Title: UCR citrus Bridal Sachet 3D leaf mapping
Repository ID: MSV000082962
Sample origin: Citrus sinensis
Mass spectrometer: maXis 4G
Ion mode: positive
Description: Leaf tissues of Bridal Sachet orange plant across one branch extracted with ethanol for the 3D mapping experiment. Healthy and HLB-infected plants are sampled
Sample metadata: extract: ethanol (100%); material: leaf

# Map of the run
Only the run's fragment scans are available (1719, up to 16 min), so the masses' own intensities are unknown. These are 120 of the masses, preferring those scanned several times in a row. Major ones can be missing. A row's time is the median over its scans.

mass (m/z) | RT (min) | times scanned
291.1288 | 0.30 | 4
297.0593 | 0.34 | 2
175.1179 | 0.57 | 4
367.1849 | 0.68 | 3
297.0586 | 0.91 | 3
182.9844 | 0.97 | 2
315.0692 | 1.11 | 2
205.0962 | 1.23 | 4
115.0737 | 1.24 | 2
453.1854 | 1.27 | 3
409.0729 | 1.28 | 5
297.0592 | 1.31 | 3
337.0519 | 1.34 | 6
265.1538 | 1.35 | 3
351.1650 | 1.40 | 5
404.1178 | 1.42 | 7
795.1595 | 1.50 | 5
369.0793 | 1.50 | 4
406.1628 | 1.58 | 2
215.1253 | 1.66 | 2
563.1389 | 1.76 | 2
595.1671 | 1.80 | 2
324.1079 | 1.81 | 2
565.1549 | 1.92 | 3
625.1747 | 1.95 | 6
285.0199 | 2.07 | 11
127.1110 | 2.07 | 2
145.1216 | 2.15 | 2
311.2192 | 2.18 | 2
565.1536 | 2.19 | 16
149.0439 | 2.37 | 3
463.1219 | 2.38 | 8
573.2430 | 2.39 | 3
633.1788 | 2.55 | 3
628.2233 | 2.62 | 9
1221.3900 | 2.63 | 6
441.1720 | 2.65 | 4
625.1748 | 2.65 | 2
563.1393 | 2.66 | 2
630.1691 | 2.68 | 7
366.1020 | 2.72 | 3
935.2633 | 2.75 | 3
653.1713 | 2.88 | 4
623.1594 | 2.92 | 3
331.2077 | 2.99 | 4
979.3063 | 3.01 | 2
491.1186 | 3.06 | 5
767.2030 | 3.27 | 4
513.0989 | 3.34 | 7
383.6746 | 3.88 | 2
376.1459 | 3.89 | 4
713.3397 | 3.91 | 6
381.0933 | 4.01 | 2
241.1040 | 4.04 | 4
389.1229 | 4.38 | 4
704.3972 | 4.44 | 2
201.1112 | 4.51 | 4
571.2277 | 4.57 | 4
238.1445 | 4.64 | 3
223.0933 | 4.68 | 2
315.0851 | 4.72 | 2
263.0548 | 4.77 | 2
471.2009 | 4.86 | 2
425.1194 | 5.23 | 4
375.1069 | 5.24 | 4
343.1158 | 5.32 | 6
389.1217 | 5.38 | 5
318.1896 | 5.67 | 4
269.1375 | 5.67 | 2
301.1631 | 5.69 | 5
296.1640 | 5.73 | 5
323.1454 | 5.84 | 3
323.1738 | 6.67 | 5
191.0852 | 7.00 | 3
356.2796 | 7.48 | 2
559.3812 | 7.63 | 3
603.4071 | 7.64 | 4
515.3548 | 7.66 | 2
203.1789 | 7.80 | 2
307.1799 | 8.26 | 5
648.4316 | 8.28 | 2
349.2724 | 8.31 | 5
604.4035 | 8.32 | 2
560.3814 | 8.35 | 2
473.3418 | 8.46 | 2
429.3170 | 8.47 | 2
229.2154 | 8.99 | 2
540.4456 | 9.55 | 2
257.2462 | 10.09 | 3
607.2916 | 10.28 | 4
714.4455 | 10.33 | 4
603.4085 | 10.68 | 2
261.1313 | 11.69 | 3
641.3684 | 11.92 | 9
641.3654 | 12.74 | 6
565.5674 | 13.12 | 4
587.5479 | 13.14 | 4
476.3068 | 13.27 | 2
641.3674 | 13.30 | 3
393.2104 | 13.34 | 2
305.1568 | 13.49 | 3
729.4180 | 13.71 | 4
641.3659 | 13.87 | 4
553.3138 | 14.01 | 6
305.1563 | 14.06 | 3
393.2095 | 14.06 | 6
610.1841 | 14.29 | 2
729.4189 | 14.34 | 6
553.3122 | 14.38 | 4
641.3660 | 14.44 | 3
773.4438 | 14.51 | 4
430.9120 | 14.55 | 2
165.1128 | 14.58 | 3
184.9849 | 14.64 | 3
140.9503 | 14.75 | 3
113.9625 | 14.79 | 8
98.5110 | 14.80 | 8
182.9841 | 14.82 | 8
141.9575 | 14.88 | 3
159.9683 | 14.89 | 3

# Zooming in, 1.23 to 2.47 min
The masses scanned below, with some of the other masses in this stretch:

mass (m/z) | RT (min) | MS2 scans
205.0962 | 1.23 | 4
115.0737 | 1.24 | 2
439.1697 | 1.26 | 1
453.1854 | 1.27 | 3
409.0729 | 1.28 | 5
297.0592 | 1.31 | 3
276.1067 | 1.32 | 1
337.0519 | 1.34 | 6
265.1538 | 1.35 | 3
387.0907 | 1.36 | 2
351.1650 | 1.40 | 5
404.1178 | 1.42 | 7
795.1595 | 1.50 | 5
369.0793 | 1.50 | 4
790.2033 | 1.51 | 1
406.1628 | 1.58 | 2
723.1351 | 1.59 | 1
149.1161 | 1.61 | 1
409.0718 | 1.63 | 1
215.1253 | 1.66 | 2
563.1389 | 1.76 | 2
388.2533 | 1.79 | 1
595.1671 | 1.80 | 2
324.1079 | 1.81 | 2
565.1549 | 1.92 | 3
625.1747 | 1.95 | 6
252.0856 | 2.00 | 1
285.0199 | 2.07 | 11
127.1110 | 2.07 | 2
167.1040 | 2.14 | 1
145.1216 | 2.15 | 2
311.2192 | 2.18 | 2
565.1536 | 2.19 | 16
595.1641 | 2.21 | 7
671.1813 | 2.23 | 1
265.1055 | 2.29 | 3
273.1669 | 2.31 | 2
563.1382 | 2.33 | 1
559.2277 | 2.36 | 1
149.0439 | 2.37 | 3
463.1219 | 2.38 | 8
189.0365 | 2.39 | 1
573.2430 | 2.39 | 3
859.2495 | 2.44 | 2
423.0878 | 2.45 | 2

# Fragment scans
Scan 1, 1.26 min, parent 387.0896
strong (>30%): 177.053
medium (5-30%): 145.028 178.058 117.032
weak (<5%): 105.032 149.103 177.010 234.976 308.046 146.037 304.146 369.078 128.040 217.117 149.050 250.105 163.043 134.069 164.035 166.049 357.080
Ion C16H19O11+, likely [M+H]+ of C16H18O11; structure open.
Peak formulas, by exact mass:
- 105.032 = C7H5O+
- 117.032 = C8H5O+
- 145.028 = C9H5O2+
- 177.053 = C10H9O3+

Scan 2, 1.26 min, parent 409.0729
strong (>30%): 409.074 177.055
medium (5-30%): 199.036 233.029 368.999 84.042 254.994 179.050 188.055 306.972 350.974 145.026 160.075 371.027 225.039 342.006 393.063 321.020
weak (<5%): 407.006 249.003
Elutes with scan 1, and together they fit one molecule, C16H18O11, as [M+H]+ there and [M+Na]+ here. [M+Na]+ of C16H18O11, probably O-Feruloylgalactaric acid, COc1cc(C=CC(=O)OC(C(=O)O)C(O)C(O)C(O)C(=O)O)ccc1O. Class: Organooxygen compounds. This scan alone may not settle the call.
Chance of each structure for C16H18O11 [M+Na]+:
- O-Feruloylgalactaric acid, COc1cc(C=CC(=O)OC(C(=O)O)C(O)C(O)C(O)C(=O)O)ccc1O (80%)
- something else (20%)
Peak formulas, by exact mass:
- 145.026 = C7H6NaO2+
- 177.055 = C10H9O3+ feruloyl acylium
- 225.039 = C10H9O6+ (C6H9NaO5 lost)
- 233.029 = C8H9O8+ (C8H9NaO3 lost)
- 321.020 = C12H10NaO9+ (C4H8O2 lost)
- 409.074 = precursor

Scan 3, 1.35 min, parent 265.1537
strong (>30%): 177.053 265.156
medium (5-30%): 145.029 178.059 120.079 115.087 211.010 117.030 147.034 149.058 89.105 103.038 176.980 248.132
Level 3: C14H20N2O3 | [M+H]+ | Feruloylputrescine or isomer | COc1cc(C=CC(=O)NCCCCN)ccc1O.
Peak formulas, by exact mass:
- 115.087 = C5H11N2O+ (C9H10O2 lost)
- 117.030 = C3H5N2O3+ (C11H16 lost)
- 145.029 = C9H5O2+
- 149.058 = C9H9O2+ (C5H12N2O lost)
- 177.053 = C10H9O3+ (C4H12N2 lost)
- 265.156 = precursor

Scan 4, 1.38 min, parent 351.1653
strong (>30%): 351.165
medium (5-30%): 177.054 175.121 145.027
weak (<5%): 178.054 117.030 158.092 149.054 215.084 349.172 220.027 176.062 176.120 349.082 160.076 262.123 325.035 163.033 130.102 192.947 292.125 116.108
Ion C16H23N4O5+, likely [M+H]+ of C16H22N4O5; structure open. Class: Carboxylic acids and derivatives.
Chance of each structure for C16H22N4O5 [M+H]+:
- COc1cc(C=CC(=O)NC(CCCNC(=N)N)C(=O)O)ccc1O (in silico) (20%)
- COc1ccc(C=CC(=O)NC(CCCN=C(N)N)C(=O)O)cc1O (6%)
- something else (74%)
Peak formulas, by exact mass:
- 117.030 = C3H5N2O3+
- 145.027 = C9H5O2+
- 149.054 = C4H9N2O4+
- 158.092 = C6H12N3O2+ (C10H11NO3 lost)
- 175.121 = C11H15N2+ (C5H8N2O5 lost)
- 177.054 = C10H9O3+ (C6H14N4O2 lost)
- 351.165 = precursor

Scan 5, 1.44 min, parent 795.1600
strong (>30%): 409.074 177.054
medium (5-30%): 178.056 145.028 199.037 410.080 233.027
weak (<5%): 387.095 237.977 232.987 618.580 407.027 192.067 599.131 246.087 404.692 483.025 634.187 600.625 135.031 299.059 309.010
The ion is C32H36NaO22+.
Peak formulas, by exact mass:
- 145.028 = C9H5O2+
- 177.054 = C10H9O3+

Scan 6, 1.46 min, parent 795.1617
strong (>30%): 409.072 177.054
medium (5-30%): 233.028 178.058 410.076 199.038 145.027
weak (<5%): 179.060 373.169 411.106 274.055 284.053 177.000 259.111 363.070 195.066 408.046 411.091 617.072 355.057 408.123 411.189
The ion is C32H36NaO22+. Class: Organooxygen compounds.
Peak formulas, by exact mass:
- 177.054 = C10H9O3+

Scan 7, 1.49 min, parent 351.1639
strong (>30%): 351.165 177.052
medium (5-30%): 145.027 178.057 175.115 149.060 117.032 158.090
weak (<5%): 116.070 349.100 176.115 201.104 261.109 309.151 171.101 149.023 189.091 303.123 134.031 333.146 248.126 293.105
Ion C16H23N4O5+, likely [M+H]+ of C16H22N4O5; structure open.
Chance of each structure for C16H22N4O5 [M+H]+:
- COc1cc(C=CC(=O)NC(CCCNC(=N)N)C(=O)O)ccc1O (in silico) (20%)
- COc1ccc(C=CC(=O)NC(CCCN=C(N)N)C(=O)O)cc1O (6%)
- something else (74%)
Peak formulas, by exact mass:
- 116.070 = C5H10NO2+
- 117.032 = C8H5O+
- 149.060 = C9H9O2+
- 177.052 = C5H9N2O5+ (C11H14N2 lost)
- 351.165 = precursor

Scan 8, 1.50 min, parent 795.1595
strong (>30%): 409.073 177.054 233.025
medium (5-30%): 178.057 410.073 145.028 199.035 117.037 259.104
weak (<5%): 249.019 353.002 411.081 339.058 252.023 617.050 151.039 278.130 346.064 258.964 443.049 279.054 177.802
The ion is C32H36NaO22+.
Peak formulas, by exact mass:
- 145.028 = C9H5O2+
- 177.054 = C10H9O3+
- 199.035 = C10H8NaO3+
- 233.025 = C6H10NaO8+
- 339.058 = C20H12NaO4+

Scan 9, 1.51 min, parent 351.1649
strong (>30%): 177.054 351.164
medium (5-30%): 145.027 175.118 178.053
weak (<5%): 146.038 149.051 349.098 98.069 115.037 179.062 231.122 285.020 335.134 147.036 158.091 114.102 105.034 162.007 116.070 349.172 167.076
Ion C16H23N4O5+, likely [M+H]+ of C16H22N4O5; structure open.
Chance of each structure for C16H22N4O5 [M+H]+:
- COc1cc(C=CC(=O)NC(CCCNC(=N)N)C(=O)O)ccc1O (in silico) (20%)
- COc1ccc(C=CC(=O)NC(CCCN=C(N)N)C(=O)O)cc1O (6%)
- something else (74%)
Peak formulas, by exact mass:
- 145.027 = C9H5O2+
- 175.118 = C6H15N4O2+ (C10H8O3 lost)
- 177.054 = C10H9O3+ (C6H14N4O2 lost)
- 351.164 = precursor

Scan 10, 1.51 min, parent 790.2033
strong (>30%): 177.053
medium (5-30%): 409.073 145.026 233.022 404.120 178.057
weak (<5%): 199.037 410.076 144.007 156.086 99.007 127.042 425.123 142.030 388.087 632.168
[2M+NH4]+ of C16H18O11, probably O-Feruloylgalactaric acid, COc1cc(C=CC(=O)OC(C(=O)O)C(O)C(O)C(O)C(=O)O)ccc1O. Another ion of the same compound would help confirm this.
Peak formulas, by exact mass:
- 177.053 = C10H9O3+ feruloyl acylium
- 404.120 = C16H22NO11+

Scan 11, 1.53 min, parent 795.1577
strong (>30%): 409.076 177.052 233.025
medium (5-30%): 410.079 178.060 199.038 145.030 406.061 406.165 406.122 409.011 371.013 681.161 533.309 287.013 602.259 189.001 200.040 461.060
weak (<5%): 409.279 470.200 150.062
Elutes with scan 10, and the two masses fit one molecule, C16H18O11, as [2M+NH4]+ there and [2M+Na]+ here. That would make the ion C32H36NaO22+.
Peak formulas, by exact mass:
- 199.038 = C12H7O3+
- 233.025 = C6H10NaO8+
- 287.013 = C12H8NaO7+

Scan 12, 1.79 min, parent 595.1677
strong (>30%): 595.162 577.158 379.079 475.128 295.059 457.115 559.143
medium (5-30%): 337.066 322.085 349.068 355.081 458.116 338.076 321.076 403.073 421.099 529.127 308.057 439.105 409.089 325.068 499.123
The ion is C27H31O15+.
Peak formulas, by exact mass:
- 295.059 = C17H11O5+
- 321.076 = C19H13O5+
- 325.068 = C18H13O6+
- 355.081 = C19H15O7+
- 403.073 = C12H19O15+ (C15H12 lost)
- 421.099 = C16H21O13+ (C11H10O2 lost)
- 439.105 = C16H23O14+ (C11H8O lost)
- 499.123 = C25H23O11+
- 529.127 = C26H25O12+
- 559.143 = C27H27O13+ (2 H2O lost)
- 577.158 = C27H29O14+ (H2O lost)
- 595.162 = precursor

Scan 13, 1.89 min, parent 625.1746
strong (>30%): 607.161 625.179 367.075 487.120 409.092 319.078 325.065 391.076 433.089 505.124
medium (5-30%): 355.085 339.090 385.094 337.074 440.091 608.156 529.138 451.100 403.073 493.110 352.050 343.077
The ion is C28H33O16+.
Peak formulas, by exact mass:
- 319.078 = C16H15O7+
- 337.074 = C12H17O11+
- 339.090 = C12H19O11+
- 355.085 = C12H19O12+
- 403.073 = C12H19O15+
- 409.092 = C15H21O13+
- 487.120 = C24H23O11+ (C4H10O5 lost)
- 493.110 = C26H21O10+
- 607.161 = C28H31O15+ (H2O lost)
- 625.179 = precursor

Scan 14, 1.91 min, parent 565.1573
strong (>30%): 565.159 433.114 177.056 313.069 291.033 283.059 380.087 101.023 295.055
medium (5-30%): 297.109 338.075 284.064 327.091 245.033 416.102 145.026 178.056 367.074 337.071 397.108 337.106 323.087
The ion is C26H29O14+.
Chance of each structure for C26H28O14 [M+H]+:
- O=c1cc(-c2ccc(O)cc2)oc2c(C3OC(CO)C(O)C(O)C3OC3OC(CO)C(O)C3O)c(O)cc(O)c12 (14%)
- 8-C-Glucopyranosylgenistein 6''-O-apioside, O=c1c(-c2ccc(O)cc2)coc2c(C3OC(COC4OCC(O)(CO)C4O)C(O)C(O)C3O)c(O)cc(O)c12 (5%)
- Ficuflavoside, O=c1cc(-c2ccc(O)cc2)oc2c(C3OC(CO)C(O)C(O)C3OC3OCC(O)(CO)C3O)c(O)cc(O)c12 (3%)
- something else (78%)
Peak formulas, by exact mass:
- 101.023 = C4H5O3+
- 145.026 = C9H5O2+
- 283.059 = C16H11O5+
- 291.033 = C10H11O10+
- 297.109 = C18H17O4+
- 313.069 = C17H13O6+
- 327.091 = C11H19O11+
- 337.071 = C19H13O6+
- 337.106 = C20H17O5+
- 433.114 = C21H21O10+ (C5H8O4 lost)
- 565.159 = precursor

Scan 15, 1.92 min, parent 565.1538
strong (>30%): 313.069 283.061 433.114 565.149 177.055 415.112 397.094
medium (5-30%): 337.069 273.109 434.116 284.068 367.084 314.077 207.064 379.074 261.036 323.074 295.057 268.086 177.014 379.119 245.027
Ion C26H29O14+, likely [M+H]+ of C26H28O14; structure open.
Chance of each structure for C26H28O14 [M+H]+:
- O=c1cc(-c2ccc(O)cc2)oc2c(C3OC(CO)C(O)C(O)C3OC3OC(CO)C(O)C3O)c(O)cc(O)c12 (7%)
- O=c1cc(-c2ccc(O)cc2)oc2c(C3OC(CO)C(O)C(O)C3OC3OCC(O)C(O)C3O)c(O)cc(O)c12 (5%)
- Ficuflavoside, O=c1cc(-c2ccc(O)cc2)oc2c(C3OC(CO)C(O)C(O)C3OC3OCC(O)(CO)C3O)c(O)cc(O)c12 (5%)
- something else (83%)
Peak formulas, by exact mass:
- 177.055 = C10H9O3+
- 207.064 = C11H11O4+
- 245.027 = C9H9O8+
- 261.036 = C13H9O6+
- 273.109 = C16H17O4+
- 283.061 = C16H11O5+
- 295.057 = C17H11O5+
- 313.069 = C17H13O6+
- 323.074 = C15H15O8+
- 337.069 = C19H13O6+
- 367.084 = C13H19O12+ (C13H10O2 lost)
- 397.094 = C14H21O13+ (C12H8O lost)
- 433.114 = C21H21O10+ (C5H8O4 lost)
- 565.149 = precursor

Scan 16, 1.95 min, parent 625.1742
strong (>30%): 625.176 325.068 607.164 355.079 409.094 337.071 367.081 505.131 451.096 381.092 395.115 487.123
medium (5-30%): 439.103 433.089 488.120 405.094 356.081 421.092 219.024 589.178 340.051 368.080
The ion is C28H33O16+.
Peak formulas, by exact mass:
- 325.068 = C18H13O6+
- 337.071 = C19H13O6+
- 355.079 = C19H15O7+
- 367.081 = C20H15O7+
- 381.092 = C21H17O7+
- 409.094 = C15H21O13+
- 421.092 = C16H21O13+
- 439.103 = C16H23O14+ (C12H10O2 lost)
- 505.131 = C24H25O12+ (C4H8O4 lost)
- 607.164 = C28H31O15+ (H2O lost)
- 625.176 = precursor

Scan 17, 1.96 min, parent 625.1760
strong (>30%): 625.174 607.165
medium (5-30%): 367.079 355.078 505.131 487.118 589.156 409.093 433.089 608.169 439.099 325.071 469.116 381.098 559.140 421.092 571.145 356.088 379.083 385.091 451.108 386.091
The ion is C28H33O16+.
Peak formulas, by exact mass:
- 325.071 = C18H13O6+
- 355.078 = C19H15O7+
- 367.079 = C20H15O7+
- 379.083 = C14H19O12+
- 385.091 = C20H17O8+
- 409.093 = C15H21O13+
- 421.092 = C16H21O13+
- 451.108 = C17H23O14+ (C11H10O2 lost)
- 469.116 = C17H25O15+ (C11H8O lost)
- 487.118 = C24H23O11+ (C4H10O5 lost)
- 505.131 = C24H25O12+ (C4H8O4 lost)
- 559.140 = C27H27O13+
- 571.145 = C28H27O13+ (3 H2O lost)
- 589.156 = C28H29O14+ (2 H2O lost)
- 607.165 = C28H31O15+ (H2O lost)
- 625.174 = precursor

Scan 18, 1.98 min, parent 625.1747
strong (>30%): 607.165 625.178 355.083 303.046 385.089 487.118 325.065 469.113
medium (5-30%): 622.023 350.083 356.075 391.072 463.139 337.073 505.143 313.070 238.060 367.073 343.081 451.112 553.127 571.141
The ion is C28H33O16+.
Peak formulas, by exact mass:
- 313.070 = C17H13O6+
- 343.081 = C18H15O7+
- 367.073 = C9H19O15+
- 385.089 = C20H17O8+
- 391.072 = C11H19O15+
- 469.113 = C17H25O15+ (C11H8O lost)
- 487.118 = C24H23O11+ (C4H10O5 lost)
- 553.127 = C28H25O12+
- 571.141 = C28H27O13+ (3 H2O lost)
- 607.165 = C28H31O15+ (H2O lost)
- 625.178 = precursor

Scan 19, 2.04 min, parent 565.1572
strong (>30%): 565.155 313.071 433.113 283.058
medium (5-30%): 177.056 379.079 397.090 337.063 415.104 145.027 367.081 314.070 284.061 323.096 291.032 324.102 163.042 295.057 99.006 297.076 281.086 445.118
Level 3: C26H28O14 | [M+H]+ | Isovitexin 2''-O-arabinoside or isomer | O=c1cc(-c2ccc(O)cc2)oc2cc(O)c(C3OC(CO)C(O)C(O)C3OC3OCC(O)C(O)C3O)c(O)c12 Ambiguous: O=c1c(-c2ccc(O)cc2)coc2c(C3OC(CO)C(O)C(OC4OCC(O)C(O)C4O)C3O)c(O)cc(O)c12 fits too.
Peak formulas, by exact mass:
- 145.027 = C9H5O2+
- 283.058 = C16H11O5+
- 295.057 = C17H11O5+
- 297.076 = C17H13O5+
- 313.071 = C17H13O6+
- 323.096 = C12H19O10+
- 337.063 = C8H17O14+
- 367.081 = C20H15O7+ (C6H14O7 lost)
- 397.090 = C21H17O8+ (C5H12O6 lost)
- 433.113 = C21H21O10+ (C5H8O4 lost)
- 565.155 = precursor

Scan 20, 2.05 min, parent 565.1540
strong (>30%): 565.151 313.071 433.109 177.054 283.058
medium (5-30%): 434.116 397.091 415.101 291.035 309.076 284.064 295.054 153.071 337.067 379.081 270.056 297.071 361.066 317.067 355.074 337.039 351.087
Level 3: C26H28O14 | [M+H]+ | Isovitexin 2''-O-arabinoside or isomer | O=c1cc(-c2ccc(O)cc2)oc2cc(O)c(C3OC(CO)C(O)C(O)C3OC3OCC(O)C(O)C3O)c(O)c12 Could also be O=c1c(-c2ccc(O)cc2)coc2c(C3OC(CO)C(O)C(OC4OCC(O)C(O)C4O)C3O)c(O)cc(O)c12.
Peak formulas, by exact mass:
- 283.058 = C16H11O5+
- 309.076 = C18H13O5+
- 313.071 = C17H13O6+
- 337.067 = C19H13O6+
- 351.087 = C20H15O6+
- 397.091 = C21H17O8+ (C5H12O6 lost)
- 415.101 = C21H19O9+ (C5H10O5 lost)
- 433.109 = C21H21O10+ (C5H8O4 lost)
- 565.151 = precursor

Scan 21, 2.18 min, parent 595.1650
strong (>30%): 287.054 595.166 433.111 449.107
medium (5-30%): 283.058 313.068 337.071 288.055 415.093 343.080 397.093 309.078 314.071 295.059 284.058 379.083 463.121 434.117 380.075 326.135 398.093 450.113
The ion is C27H31O15+.
Peak formulas, by exact mass:
- 283.058 = C16H11O5+
- 287.054 = C15H11O6+
- 295.059 = C17H11O5+
- 309.078 = C11H17O10+
- 313.068 = C17H13O6+
- 337.071 = C19H13O6+
- 343.080 = C18H15O7+
- 379.083 = C14H19O12+
- 433.111 = C21H21O10+ (C6H10O5 lost)
- 449.107 = C21H21O11+ (C6H10O4 lost)
- 463.121 = C22H23O11+ (C5H8O4 lost)
- 595.166 = precursor

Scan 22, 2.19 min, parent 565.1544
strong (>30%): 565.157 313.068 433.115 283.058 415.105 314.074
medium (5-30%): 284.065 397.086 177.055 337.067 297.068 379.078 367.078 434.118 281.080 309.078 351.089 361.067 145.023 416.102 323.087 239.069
[M+H]+ of C26H28O14. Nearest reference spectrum Isovitexin 2''-O-arabinoside, O=c1cc(-c2ccc(O)cc2)oc2cc(O)c(C3OC(CO)C(O)C(O)C3OC3OCC(O)C(O)C3O)c(O)c12; the fit is partial, so an isomer is as likely. The spectrum does not separate it from O=c1c(-c2ccc(O)cc2)coc2c(C3OC(CO)C(O)C(OC4OCC(O)C(O)C4O)C3O)c(O)cc(O)c12.
Peak formulas, by exact mass:
- 281.080 = C17H13O4+
- 283.058 = C16H11O5+
- 309.078 = C11H17O10+
- 313.068 = C17H13O6+
- 323.087 = C19H15O5+
- 337.067 = C19H13O6+
- 351.089 = C13H19O11+
- 367.078 = C20H15O7+ (C6H14O7 lost)
- 433.115 = C21H21O10+ (C5H8O4 lost)
- 565.157 = precursor

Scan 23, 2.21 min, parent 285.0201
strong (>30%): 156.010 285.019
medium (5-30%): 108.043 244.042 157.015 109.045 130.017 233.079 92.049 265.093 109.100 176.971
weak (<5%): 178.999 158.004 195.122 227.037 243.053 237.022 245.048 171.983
The ion is C10H10ClN4O2S+.
Peak formulas, by exact mass:
- 92.049 = C6H6N+ (C4H4ClN3O2S lost)
- 108.043 = C6H6NO+ (C4H4ClN3OS lost)
- 130.017 = C4H5ClN3+ (C6H5NO2S lost)
- 178.999 = C8H4ClN2O+ (C2H6N2OS lost)
- 285.019 = precursor

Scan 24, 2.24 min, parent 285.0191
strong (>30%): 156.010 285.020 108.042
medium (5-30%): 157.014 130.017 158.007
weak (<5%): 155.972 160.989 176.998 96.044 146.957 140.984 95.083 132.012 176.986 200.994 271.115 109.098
The ion is C10H10ClN4O2S+.
Peak formulas, by exact mass:
- 156.010 = C6H6NO2S+ (C4H4ClN3 lost)
- 285.020 = precursor

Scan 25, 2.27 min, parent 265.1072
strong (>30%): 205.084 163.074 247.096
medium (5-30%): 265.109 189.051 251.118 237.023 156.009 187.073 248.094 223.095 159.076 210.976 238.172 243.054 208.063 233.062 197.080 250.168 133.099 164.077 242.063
The ion is C14H17O5+. Possibly formed in the source.
Peak formulas, by exact mass:
- 163.074 = C10H11O2+ (C4H6O3 lost)
- 197.080 = C10H13O4+ (C4H4O lost)
- 205.084 = C12H13O3+ (C2H4O2 lost)
- 223.095 = C12H15O4+ (C2H2O lost)
- 247.096 = C14H15O4+ (H2O lost)
- 265.109 = precursor

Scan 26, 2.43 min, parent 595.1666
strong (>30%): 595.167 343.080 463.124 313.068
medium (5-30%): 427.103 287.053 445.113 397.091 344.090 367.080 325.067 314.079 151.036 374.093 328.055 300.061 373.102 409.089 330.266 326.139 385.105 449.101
The ion is C27H31O15+.
Peak formulas, by exact mass:
- 287.053 = C15H11O6+
- 313.068 = C17H13O6+
- 325.067 = C18H13O6+
- 343.080 = C18H15O7+
- 367.080 = C20H15O7+
- 385.105 = C24H17O5+
- 397.091 = C21H17O8+ (C6H14O7 lost)
- 463.124 = C22H23O11+ (C5H8O4 lost)
- 595.167 = precursor

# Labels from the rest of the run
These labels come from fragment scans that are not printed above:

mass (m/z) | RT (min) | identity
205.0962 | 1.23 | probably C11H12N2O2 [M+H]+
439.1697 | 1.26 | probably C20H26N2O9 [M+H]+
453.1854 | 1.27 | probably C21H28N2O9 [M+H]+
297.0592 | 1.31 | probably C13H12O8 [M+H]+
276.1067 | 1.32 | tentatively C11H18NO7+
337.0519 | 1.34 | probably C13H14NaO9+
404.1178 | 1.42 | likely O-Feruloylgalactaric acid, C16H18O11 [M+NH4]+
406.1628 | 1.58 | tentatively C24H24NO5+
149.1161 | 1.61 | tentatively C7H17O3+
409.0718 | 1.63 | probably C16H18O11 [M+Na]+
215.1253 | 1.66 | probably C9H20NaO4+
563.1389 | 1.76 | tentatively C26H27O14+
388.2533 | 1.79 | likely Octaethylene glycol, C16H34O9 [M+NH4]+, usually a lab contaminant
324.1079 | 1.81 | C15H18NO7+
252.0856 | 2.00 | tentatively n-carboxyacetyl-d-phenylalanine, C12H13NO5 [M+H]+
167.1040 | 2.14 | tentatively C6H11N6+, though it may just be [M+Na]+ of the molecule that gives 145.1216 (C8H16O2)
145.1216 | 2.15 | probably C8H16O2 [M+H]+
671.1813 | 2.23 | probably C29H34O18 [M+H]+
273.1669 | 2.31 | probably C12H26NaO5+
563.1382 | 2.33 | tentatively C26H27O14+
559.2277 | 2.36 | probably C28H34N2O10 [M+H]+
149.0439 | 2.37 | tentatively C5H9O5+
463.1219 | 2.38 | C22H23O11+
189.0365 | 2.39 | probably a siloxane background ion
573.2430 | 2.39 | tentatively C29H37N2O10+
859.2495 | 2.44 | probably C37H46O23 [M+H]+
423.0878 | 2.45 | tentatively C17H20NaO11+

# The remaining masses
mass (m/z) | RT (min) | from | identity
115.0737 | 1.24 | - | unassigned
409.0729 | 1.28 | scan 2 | likely O-Feruloylgalactaric acid, C16H18O11 [M+Na]+
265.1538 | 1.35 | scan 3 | tentatively Feruloylputrescine or an isomer, C14H20N2O3 [M+H]+
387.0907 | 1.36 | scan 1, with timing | probably [M+H]+ of the molecule that gives 409.0729 (likely O-Feruloylgalactaric acid)
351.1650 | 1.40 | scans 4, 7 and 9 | probably C16H22N4O5 [M+H]+
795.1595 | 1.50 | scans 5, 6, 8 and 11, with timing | probably [2M+Na]+ of the molecule that gives 404.1178 (likely O-Feruloylgalactaric acid)
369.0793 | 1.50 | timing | probably [M+H-H2O]+ of the molecule that gives 404.1178 (likely O-Feruloylgalactaric acid)
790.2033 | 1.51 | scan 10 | likely O-Feruloylgalactaric acid, C16H18O11 [2M+NH4]+
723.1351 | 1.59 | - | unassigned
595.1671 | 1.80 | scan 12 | C27H31O15+
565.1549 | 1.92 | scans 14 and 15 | probably C26H28O14 [M+H]+
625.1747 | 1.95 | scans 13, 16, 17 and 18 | C28H33O16+
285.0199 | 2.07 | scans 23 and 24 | C10H10ClN4O2S+
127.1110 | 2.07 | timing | probably [M+H-H2O]+ of the molecule that gives 145.1216 (C8H16O2)
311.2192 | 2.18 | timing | probably [2M+Na]+ of the molecule that gives 145.1216 (C8H16O2)
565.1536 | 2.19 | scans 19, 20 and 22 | tentatively Isovitexin 2''-O-arabinoside or an isomer, C26H28O14 [M+H]+
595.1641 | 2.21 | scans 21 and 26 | C27H31O15+
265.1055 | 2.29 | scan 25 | C14H17O5+

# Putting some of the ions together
- At 1.28 min, 2 masses probably come from one molecule, likely O-Feruloylgalactaric acid (C16H18O11): 409.0729 [M+Na]+ and 387.0907 [M+H]+.
- At 1.42 min, 3 masses probably come from one molecule, likely O-Feruloylgalactaric acid (C16H18O11): 404.1178 [M+NH4]+, 369.0793 [M+H-H2O]+ and 795.1595 [2M+Na]+.
- At 2.15 min, 3 masses probably come from one molecule, C8H16O2: 145.1216 [M+H]+, 127.1110 [M+H-H2O]+ and 311.2192 [2M+Na]+.